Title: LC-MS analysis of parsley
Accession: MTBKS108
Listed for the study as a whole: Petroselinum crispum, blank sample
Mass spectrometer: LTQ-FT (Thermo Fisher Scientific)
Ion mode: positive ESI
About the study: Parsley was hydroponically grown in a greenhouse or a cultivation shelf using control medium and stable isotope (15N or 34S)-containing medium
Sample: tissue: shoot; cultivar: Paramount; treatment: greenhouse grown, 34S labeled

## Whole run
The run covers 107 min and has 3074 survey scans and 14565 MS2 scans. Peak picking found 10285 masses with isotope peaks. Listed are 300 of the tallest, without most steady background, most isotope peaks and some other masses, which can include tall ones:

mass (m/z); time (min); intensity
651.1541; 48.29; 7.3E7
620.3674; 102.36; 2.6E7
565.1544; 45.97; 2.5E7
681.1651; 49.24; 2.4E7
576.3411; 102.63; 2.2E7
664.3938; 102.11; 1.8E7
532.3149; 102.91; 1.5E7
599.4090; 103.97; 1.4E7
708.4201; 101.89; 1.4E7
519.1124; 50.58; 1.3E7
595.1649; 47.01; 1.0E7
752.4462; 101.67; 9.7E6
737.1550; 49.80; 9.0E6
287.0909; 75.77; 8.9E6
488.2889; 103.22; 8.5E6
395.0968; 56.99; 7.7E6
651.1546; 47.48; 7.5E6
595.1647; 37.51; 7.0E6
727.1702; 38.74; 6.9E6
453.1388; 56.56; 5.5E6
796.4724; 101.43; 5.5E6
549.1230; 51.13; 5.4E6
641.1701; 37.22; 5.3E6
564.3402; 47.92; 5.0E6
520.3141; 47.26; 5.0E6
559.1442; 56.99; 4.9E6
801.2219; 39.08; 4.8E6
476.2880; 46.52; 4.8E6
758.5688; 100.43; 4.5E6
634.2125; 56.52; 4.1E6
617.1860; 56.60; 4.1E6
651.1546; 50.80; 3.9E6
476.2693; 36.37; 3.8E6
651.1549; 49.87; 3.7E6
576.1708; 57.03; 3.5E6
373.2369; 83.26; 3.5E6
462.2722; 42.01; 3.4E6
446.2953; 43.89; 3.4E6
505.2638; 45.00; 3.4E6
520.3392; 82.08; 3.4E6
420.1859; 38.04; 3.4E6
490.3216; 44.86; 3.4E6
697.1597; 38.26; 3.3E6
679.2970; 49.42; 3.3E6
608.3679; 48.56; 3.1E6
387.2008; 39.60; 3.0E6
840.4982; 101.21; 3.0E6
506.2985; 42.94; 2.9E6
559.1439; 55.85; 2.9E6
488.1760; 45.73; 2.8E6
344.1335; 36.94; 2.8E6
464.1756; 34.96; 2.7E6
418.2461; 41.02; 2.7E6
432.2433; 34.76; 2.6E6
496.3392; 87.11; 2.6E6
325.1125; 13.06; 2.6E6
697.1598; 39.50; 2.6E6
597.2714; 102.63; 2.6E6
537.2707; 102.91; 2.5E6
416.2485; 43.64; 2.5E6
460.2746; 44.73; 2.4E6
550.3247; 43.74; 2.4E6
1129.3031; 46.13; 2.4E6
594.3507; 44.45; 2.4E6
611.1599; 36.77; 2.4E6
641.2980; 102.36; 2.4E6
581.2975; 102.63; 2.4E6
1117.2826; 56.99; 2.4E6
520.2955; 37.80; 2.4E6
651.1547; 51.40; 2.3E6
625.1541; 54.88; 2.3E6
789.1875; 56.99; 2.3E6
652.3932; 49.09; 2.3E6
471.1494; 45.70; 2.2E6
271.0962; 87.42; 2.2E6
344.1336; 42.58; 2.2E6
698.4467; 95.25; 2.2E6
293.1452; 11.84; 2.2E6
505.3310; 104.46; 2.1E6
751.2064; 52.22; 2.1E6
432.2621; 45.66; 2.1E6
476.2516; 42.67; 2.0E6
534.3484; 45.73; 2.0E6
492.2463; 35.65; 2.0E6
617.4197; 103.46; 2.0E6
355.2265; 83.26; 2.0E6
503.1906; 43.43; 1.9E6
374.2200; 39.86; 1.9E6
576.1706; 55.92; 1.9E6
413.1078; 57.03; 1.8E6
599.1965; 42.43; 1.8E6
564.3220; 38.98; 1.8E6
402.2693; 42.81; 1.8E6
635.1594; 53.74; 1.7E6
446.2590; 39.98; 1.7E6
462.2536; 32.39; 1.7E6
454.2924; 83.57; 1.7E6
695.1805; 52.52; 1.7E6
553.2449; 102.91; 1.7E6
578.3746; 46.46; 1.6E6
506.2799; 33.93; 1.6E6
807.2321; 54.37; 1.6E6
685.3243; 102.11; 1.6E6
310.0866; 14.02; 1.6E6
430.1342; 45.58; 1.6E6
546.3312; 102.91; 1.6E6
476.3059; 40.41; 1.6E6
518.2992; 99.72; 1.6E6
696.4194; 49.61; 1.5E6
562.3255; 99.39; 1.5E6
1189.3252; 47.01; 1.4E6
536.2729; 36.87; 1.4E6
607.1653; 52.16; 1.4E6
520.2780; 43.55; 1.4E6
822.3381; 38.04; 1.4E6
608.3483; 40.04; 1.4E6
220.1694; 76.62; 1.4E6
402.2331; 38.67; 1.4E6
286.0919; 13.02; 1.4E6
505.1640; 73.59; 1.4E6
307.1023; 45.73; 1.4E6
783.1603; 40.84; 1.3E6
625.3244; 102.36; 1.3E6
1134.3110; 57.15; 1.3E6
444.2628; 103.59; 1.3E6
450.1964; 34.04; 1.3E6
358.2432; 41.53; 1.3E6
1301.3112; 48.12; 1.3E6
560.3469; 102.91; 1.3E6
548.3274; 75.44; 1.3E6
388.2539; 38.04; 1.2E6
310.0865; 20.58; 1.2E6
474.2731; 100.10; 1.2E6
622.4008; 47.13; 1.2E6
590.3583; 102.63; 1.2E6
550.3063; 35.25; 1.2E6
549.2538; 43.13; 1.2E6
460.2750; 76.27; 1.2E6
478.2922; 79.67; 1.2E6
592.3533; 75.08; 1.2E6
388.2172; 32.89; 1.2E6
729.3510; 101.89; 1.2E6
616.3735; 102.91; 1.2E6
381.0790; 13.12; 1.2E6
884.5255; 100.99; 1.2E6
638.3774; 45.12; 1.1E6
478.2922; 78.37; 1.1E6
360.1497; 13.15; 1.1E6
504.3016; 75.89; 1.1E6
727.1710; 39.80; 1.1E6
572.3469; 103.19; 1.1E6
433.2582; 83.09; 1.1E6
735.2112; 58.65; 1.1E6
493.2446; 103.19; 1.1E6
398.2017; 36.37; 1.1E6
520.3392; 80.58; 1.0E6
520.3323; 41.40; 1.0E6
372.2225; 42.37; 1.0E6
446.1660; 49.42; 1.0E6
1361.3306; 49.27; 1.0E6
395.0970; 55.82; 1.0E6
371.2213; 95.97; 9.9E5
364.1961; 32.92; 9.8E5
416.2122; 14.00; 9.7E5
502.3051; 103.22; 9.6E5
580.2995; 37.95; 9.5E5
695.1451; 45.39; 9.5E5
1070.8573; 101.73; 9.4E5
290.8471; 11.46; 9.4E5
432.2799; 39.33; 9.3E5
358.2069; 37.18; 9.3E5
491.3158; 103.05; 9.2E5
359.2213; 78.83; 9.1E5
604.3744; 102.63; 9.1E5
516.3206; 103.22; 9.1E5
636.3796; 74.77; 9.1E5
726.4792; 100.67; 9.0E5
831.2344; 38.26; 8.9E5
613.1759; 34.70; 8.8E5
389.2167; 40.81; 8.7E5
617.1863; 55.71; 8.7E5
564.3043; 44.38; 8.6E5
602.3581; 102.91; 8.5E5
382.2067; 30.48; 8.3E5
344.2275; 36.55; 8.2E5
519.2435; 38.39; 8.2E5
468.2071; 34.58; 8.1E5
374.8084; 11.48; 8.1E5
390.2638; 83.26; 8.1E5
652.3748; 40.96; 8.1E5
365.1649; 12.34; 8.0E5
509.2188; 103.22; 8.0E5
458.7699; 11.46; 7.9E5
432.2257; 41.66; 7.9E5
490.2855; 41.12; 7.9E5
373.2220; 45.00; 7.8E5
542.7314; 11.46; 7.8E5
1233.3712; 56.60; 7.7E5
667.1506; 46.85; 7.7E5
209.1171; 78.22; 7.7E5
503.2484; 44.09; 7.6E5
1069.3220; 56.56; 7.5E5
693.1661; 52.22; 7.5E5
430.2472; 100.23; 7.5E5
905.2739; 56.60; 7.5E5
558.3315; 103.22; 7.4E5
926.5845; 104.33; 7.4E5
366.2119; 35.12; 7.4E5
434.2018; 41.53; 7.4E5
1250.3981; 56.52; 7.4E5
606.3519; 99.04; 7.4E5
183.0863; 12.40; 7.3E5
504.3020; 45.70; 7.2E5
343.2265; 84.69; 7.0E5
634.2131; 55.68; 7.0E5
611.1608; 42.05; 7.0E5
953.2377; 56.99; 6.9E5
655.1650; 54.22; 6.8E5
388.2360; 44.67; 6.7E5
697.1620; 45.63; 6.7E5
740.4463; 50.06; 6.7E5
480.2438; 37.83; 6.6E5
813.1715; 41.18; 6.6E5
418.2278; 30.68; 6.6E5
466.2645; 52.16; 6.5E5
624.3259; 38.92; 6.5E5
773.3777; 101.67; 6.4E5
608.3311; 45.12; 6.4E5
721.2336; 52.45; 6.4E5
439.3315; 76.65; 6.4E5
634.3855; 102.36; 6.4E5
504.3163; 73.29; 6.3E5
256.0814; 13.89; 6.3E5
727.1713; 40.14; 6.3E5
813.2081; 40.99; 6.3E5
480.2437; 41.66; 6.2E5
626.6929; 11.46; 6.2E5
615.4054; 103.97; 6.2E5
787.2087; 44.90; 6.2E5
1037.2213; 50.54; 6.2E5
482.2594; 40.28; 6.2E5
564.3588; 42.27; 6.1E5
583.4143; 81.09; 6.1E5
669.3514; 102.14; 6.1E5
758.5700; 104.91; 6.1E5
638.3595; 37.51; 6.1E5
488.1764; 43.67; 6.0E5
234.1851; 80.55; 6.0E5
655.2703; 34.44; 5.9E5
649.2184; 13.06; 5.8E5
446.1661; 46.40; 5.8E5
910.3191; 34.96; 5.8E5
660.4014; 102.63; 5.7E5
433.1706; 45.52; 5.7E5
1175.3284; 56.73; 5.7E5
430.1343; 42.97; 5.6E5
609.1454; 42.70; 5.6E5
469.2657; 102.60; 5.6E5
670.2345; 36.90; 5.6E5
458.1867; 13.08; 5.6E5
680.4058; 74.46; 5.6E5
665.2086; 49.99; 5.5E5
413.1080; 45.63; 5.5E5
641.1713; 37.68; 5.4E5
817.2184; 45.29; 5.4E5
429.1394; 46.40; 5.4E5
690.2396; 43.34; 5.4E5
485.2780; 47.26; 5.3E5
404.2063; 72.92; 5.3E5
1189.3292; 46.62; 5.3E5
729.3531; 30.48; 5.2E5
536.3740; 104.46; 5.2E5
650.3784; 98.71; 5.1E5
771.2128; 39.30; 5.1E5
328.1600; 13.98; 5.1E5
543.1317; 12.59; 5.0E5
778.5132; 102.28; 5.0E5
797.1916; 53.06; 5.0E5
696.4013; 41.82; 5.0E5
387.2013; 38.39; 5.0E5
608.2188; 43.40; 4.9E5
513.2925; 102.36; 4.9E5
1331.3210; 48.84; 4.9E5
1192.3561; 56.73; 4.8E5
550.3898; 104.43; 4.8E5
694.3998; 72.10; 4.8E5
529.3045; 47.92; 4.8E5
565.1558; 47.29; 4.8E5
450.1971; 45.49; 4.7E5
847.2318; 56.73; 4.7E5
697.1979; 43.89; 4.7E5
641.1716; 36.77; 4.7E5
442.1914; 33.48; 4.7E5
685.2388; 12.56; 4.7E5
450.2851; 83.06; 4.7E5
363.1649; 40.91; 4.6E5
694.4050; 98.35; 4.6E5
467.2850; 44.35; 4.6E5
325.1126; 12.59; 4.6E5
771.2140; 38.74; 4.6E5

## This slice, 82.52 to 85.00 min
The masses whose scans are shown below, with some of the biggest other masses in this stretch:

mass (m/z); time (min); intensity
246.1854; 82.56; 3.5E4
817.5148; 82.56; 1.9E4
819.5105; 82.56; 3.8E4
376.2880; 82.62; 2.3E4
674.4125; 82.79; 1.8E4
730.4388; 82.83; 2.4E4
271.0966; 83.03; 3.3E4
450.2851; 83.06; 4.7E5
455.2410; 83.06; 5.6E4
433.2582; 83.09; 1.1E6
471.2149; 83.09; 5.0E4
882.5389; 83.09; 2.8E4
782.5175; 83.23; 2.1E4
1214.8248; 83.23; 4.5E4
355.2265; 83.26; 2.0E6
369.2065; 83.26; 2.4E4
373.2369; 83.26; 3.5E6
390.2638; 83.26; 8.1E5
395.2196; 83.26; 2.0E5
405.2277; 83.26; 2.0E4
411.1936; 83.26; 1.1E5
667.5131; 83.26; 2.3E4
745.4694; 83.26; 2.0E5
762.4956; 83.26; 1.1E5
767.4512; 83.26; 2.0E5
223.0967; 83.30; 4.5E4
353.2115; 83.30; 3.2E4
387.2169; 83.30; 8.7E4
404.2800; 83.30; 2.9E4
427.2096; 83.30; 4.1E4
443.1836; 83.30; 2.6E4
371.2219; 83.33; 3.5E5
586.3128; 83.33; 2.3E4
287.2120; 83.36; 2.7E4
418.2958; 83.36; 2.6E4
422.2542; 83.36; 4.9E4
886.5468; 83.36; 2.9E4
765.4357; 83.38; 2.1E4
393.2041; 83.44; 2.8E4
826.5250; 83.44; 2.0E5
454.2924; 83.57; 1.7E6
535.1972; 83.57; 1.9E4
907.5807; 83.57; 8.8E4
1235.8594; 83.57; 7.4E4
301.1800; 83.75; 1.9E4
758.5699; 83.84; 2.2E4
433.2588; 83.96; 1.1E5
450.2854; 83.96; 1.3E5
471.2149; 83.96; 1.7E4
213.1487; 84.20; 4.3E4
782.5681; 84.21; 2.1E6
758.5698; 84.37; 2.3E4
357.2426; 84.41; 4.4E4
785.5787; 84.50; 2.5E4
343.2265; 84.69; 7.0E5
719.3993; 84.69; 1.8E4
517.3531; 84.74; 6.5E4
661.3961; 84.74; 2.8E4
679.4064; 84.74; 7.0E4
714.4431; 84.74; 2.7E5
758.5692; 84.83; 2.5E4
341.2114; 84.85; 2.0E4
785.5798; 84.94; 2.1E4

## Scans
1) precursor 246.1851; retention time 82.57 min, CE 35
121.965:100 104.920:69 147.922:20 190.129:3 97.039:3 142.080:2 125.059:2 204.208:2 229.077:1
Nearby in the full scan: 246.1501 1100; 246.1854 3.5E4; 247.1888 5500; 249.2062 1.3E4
Ion formula probably C16H24NO+. Much of the strong signal is not assigned to this ion.

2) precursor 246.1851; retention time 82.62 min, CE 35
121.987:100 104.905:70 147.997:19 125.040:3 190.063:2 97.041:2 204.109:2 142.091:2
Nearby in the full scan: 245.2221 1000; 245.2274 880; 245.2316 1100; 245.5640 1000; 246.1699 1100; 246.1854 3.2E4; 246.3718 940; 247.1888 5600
Ion formula probably C16H24NO+. Much of the strong signal is not assigned to this ion.

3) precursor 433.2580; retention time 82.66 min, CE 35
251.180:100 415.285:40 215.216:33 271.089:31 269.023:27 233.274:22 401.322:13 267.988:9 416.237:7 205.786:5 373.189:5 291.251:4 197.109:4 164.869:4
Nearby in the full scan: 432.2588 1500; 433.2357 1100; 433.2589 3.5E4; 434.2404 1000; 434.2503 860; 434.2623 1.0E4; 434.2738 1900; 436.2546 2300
Ion formula probably C25H37O6+. Much of the strong signal is not assigned to this ion.

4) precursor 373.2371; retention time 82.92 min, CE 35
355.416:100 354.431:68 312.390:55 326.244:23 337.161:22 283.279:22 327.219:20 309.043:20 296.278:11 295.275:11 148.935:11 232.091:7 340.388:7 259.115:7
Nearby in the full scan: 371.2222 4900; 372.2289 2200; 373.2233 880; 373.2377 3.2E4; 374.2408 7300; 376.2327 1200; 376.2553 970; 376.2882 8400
Ion formula probably C23H33O4+. Another ion of the same compound would help confirm this. Much of the strong signal is not assigned to this ion.

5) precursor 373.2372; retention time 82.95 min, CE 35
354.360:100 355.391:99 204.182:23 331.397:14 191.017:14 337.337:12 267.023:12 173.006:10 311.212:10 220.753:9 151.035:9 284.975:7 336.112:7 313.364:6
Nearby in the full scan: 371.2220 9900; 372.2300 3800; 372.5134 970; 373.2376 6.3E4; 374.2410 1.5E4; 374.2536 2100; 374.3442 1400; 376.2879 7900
Ion formula probably C23H33O4+. Another ion of the same compound would help confirm this. Much of the strong signal is not assigned to this ion.

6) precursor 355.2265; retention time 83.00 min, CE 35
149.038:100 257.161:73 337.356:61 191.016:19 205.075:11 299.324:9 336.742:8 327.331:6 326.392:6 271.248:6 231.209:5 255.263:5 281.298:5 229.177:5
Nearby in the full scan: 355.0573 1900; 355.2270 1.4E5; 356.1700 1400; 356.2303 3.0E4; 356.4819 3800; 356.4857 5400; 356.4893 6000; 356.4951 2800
Ion formula probably C23H31O3+. Much of the strong signal is not assigned to this ion.

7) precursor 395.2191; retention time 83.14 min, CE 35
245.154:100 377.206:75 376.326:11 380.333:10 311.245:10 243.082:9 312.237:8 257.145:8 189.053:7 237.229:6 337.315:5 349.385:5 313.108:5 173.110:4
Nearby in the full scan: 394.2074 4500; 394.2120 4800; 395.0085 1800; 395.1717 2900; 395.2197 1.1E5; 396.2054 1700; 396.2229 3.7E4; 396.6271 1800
This mass peaks at the same time as that of scan 4, and the two masses fit one molecule, C23H32O4, as [M+H]+ there and [M+Na]+ here. The ion is then C23H32NaO4+.
Assigned peaks:
- m/z 245.154 C16H21O2+
- m/z 189.053 C9H10NaO3+

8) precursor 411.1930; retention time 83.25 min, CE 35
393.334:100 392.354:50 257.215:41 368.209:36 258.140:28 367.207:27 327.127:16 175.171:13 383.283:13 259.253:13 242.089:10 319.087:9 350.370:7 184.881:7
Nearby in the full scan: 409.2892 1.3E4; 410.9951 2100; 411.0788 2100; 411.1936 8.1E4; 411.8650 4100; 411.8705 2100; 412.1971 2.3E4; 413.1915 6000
This mass peaks at the same time as that of scan 4, and the two masses fit one molecule, C23H32O4, as [M+H]+ there and [M+K]+ here. The ion is then C23H32KO4+.

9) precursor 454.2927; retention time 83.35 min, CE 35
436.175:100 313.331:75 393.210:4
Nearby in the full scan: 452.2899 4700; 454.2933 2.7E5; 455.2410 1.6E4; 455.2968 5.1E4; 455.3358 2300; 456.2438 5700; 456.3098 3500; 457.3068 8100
Ion formula probably C21H45NO7P+. A better scan would help confirm this. Much of the strong signal is not assigned to this ion.

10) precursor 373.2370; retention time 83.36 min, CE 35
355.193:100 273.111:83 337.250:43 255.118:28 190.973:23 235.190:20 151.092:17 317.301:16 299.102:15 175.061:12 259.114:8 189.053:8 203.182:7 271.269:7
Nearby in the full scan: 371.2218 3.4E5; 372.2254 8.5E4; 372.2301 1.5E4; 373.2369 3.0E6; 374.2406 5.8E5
Ion formula probably C23H33O4+. Another ion of the same compound would help confirm this. Much of the strong signal is not assigned to this ion.

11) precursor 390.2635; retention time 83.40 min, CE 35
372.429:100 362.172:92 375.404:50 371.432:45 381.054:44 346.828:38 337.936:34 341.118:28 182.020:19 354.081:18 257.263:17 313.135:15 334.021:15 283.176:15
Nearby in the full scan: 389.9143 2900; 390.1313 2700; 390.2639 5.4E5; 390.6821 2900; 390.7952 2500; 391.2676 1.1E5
Ion formula probably C23H36NO4+. Much of the strong signal is not assigned to this ion.

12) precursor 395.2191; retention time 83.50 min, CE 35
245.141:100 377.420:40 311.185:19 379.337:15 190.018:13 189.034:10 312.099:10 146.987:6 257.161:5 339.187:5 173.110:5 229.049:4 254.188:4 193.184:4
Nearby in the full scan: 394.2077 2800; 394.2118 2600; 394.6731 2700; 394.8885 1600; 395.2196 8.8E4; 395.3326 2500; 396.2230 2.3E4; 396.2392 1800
This mass peaks at the same time as that of scan 4, and the two masses fit one molecule, C23H32O4, as [M+H]+ there and [M+Na]+ here. That would make the ion C23H32NaO4+.

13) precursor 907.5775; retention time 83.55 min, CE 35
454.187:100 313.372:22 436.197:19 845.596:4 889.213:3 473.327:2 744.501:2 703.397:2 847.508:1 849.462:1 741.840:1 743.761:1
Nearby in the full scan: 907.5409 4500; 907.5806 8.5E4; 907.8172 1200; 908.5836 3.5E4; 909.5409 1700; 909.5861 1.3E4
Ion formula probably C42H89N2O14P2+. Another ion of the same compound would help confirm this.

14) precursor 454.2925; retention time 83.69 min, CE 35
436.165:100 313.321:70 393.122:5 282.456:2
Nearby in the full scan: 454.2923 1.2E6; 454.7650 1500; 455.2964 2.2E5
Ion formula probably C21H45NO7P+. A better scan would help confirm this. Much of the strong signal is not assigned to this ion.

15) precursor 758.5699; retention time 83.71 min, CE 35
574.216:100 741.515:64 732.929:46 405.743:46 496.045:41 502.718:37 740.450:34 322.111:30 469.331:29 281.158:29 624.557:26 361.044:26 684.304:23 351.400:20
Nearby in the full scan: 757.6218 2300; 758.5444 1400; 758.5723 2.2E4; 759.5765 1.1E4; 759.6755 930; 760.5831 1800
Ion formula probably C42H81NO8P+. Much of the strong signal is not assigned to this ion.

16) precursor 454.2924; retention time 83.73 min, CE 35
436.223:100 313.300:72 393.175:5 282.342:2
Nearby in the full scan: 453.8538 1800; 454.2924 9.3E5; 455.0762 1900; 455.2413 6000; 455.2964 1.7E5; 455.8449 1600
Ion formula probably C21H45NO7P+. Much of the strong signal is not assigned to this ion.

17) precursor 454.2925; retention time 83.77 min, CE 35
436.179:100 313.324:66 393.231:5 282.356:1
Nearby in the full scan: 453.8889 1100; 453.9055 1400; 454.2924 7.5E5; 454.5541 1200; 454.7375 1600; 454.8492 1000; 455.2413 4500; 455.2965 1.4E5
Ion formula probably C21H45NO7P+. Much of the strong signal is not assigned to this ion.

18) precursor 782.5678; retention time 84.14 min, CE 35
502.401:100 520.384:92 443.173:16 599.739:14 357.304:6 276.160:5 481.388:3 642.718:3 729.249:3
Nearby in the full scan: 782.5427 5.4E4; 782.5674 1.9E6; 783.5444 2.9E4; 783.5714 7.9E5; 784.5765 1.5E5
Ion formula probably C44H81NO8P+.

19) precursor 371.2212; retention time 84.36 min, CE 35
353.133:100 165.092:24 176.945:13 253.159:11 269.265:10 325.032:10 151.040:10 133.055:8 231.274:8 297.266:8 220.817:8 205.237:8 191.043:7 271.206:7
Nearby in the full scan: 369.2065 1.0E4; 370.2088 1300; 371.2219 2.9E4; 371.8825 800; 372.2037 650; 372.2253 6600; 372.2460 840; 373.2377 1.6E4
Ion formula probably C23H31O4+. Much of the strong signal is not assigned to this ion.

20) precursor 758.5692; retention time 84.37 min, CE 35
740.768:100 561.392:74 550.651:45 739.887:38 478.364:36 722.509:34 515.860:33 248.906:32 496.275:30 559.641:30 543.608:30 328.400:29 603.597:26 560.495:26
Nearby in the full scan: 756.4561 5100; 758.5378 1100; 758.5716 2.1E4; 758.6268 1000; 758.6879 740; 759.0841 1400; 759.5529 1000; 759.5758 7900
Ion formula probably C42H81NO8P+. Much of the strong signal is not assigned to this ion.

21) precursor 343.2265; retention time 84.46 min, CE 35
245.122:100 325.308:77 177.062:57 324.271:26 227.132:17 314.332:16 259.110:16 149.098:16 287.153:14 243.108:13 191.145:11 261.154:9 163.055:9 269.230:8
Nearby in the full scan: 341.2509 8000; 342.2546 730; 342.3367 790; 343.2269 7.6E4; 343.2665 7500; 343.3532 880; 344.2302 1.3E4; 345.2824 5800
Ion formula probably C22H31O3+. A better scan would help confirm this. Much of the strong signal is not assigned to this ion.

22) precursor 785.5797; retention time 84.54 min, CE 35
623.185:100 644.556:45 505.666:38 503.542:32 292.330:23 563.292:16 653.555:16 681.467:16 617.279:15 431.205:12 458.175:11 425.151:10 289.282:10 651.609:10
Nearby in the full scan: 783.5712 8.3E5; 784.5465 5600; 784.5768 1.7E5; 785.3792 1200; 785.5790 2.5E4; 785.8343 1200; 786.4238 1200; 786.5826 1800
Ion formula probably C43H82N2O8P+. Much of the strong signal is not assigned to this ion.

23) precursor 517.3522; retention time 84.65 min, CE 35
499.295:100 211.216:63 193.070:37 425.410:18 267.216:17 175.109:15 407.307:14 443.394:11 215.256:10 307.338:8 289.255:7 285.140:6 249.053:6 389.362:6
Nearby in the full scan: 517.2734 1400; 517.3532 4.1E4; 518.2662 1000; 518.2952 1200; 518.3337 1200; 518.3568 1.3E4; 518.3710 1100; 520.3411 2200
Ion formula probably C31H49O6+. A better scan would help confirm this. Much of the strong signal is not assigned to this ion.

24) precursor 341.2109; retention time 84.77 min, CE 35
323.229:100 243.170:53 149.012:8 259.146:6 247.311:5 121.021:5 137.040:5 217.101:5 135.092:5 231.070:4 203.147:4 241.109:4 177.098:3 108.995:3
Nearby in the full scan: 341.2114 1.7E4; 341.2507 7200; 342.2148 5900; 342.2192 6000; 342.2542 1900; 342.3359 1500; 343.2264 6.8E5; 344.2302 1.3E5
Ion formula probably C22H29O3+. A better scan would help confirm this. Much of the strong signal is not assigned to this ion.

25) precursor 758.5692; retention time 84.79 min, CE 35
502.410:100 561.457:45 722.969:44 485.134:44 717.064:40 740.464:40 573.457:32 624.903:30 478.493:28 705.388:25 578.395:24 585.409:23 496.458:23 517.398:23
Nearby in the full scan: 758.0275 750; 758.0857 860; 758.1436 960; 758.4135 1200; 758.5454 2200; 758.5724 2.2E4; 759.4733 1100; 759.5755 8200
Ion formula probably C42H81NO8P+. A better scan would help confirm this.

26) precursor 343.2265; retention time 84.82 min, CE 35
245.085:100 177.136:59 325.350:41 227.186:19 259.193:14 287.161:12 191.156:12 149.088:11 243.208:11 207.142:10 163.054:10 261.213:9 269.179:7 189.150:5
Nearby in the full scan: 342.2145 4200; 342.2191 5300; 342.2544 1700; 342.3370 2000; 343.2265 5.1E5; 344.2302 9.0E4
Ion formula probably C22H31O3+. A better scan would help confirm this. Much of the strong signal is not assigned to this ion.

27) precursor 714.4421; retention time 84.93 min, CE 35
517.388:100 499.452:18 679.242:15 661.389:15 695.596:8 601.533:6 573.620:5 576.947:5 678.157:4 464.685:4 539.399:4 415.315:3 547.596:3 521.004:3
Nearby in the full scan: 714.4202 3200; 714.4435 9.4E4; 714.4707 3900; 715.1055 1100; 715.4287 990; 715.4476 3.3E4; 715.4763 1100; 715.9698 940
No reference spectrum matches. Candidate ion formulas, none certain: C37H64NO12+, score 0.24.

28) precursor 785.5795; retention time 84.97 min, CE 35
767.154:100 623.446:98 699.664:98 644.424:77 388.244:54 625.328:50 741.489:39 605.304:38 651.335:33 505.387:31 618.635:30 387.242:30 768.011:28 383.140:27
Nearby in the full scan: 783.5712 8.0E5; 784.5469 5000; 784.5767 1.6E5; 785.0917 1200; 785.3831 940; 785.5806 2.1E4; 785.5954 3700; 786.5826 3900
Ion formula probably C43H82N2O8P+. Much of the strong signal is not assigned to this ion.

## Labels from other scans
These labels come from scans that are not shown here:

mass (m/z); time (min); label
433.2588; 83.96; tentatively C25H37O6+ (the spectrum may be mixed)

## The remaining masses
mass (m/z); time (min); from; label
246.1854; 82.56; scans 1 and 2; tentatively C16H24NO+ (the spectrum may be mixed)
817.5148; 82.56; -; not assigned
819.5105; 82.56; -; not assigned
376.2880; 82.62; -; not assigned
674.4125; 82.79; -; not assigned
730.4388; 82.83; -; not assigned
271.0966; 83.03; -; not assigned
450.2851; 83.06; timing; probably [M+NH4]+ of the molecule that gives 433.2582 (tentatively C25H36O6)
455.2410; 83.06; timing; probably [M+Na]+ of the molecule that gives 433.2582 (tentatively C25H36O6)
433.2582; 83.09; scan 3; tentatively C25H37O6+ (the spectrum may be mixed), which with 455.2410, 450.2851, 471.2149 and 882.5389 fits [M+H]+ of C25H36O6
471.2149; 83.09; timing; probably [M+K]+ of the molecule that gives 433.2582 (tentatively C25H36O6)
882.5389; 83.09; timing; probably [2M+NH4]+ of the molecule that gives 433.2582 (tentatively C25H36O6)
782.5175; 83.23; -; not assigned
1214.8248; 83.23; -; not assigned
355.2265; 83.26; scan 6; tentatively C23H31O3+ (the spectrum may be mixed)
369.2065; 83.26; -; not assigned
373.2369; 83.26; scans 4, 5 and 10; tentatively C23H33O4+ (the spectrum may be mixed), which with 395.2196, 411.1936, 745.4694, 767.4512 and 762.4956 fits [M+H]+ of C23H32O4
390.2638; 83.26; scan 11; tentatively C23H36NO4+ (the spectrum may be mixed)
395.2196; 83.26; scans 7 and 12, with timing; probably [M+Na]+ of the molecule that gives 373.2369 (tentatively C23H32O4)
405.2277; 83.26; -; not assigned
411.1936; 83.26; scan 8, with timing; probably [M+K]+ of the molecule that gives 373.2369 (tentatively C23H32O4)
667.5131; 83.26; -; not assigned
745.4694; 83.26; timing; probably [2M+H]+ of the molecule that gives 373.2369 (tentatively C23H32O4)
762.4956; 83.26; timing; probably [2M+NH4]+ of the molecule that gives 373.2369 (tentatively C23H32O4)
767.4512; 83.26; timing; probably [2M+Na]+ of the molecule that gives 373.2369 (tentatively C23H32O4)
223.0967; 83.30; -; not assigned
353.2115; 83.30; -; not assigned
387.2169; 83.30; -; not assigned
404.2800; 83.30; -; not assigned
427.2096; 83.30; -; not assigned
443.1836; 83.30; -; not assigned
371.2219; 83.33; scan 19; tentatively C23H31O4+ (the spectrum may be mixed)
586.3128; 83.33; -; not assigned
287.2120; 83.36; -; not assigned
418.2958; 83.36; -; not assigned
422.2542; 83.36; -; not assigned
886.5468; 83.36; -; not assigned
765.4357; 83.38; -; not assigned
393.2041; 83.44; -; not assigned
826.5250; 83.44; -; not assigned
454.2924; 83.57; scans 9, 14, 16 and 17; tentatively C21H45NO7P+ (the spectrum may be mixed)
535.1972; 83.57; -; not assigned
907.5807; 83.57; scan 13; tentatively C42H89N2O14P2+
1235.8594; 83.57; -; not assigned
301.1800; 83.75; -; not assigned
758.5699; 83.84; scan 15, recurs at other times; tentatively C42H81NO8P+ (the spectrum may be mixed) (perhaps background, or a peak's tail)
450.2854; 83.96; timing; probably [M+NH4]+ of the molecule that gives 433.2588 (tentatively C25H36O6)
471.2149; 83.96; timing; probably [M+K]+ of the molecule that gives 433.2588 (tentatively C25H36O6)
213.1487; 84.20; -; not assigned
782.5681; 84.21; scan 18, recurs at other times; tentatively C44H81NO8P+ (perhaps background, or a peak's tail)
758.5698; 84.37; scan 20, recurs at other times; tentatively C42H81NO8P+ (the spectrum may be mixed) (perhaps background, or a peak's tail)
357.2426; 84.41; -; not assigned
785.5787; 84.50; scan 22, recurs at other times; tentatively C43H82N2O8P+ (the spectrum may be mixed) (perhaps background, or a peak's tail)
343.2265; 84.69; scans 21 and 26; tentatively C22H31O3+ (the spectrum may be mixed)
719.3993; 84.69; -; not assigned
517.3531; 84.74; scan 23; tentatively C31H49O6+ (the spectrum may be mixed)
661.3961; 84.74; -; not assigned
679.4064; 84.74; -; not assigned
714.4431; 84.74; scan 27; not assigned
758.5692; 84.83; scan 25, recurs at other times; tentatively C42H81NO8P+ (perhaps background, or a peak's tail)
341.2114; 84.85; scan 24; tentatively C22H29O3+ (the spectrum may be mixed)
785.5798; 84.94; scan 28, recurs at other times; tentatively C43H82N2O8P+ (the spectrum may be mixed) (perhaps background, or a peak's tail)

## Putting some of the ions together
- At 83.09 min, 5 masses probably come from one molecule, C25H36O6: 433.2582 [M+H]+, 455.2410 [M+Na]+, 450.2851 [M+NH4]+, 471.2149 [M+K]+ and 882.5389 [2M+NH4]+.
- At 83.26 min, 6 masses probably come from one molecule, C23H32O4: 373.2369 [M+H]+, 395.2196 [M+Na]+, 411.1936 [M+K]+, 745.4694 [2M+H]+, 767.4512 [2M+Na]+ and 762.4956 [2M+NH4]+.
- At 83.96 min, 3 masses probably come from one molecule, C25H36O6: 433.2588 [M+H]+, 450.2854 [M+NH4]+ and 471.2149 [M+K]+.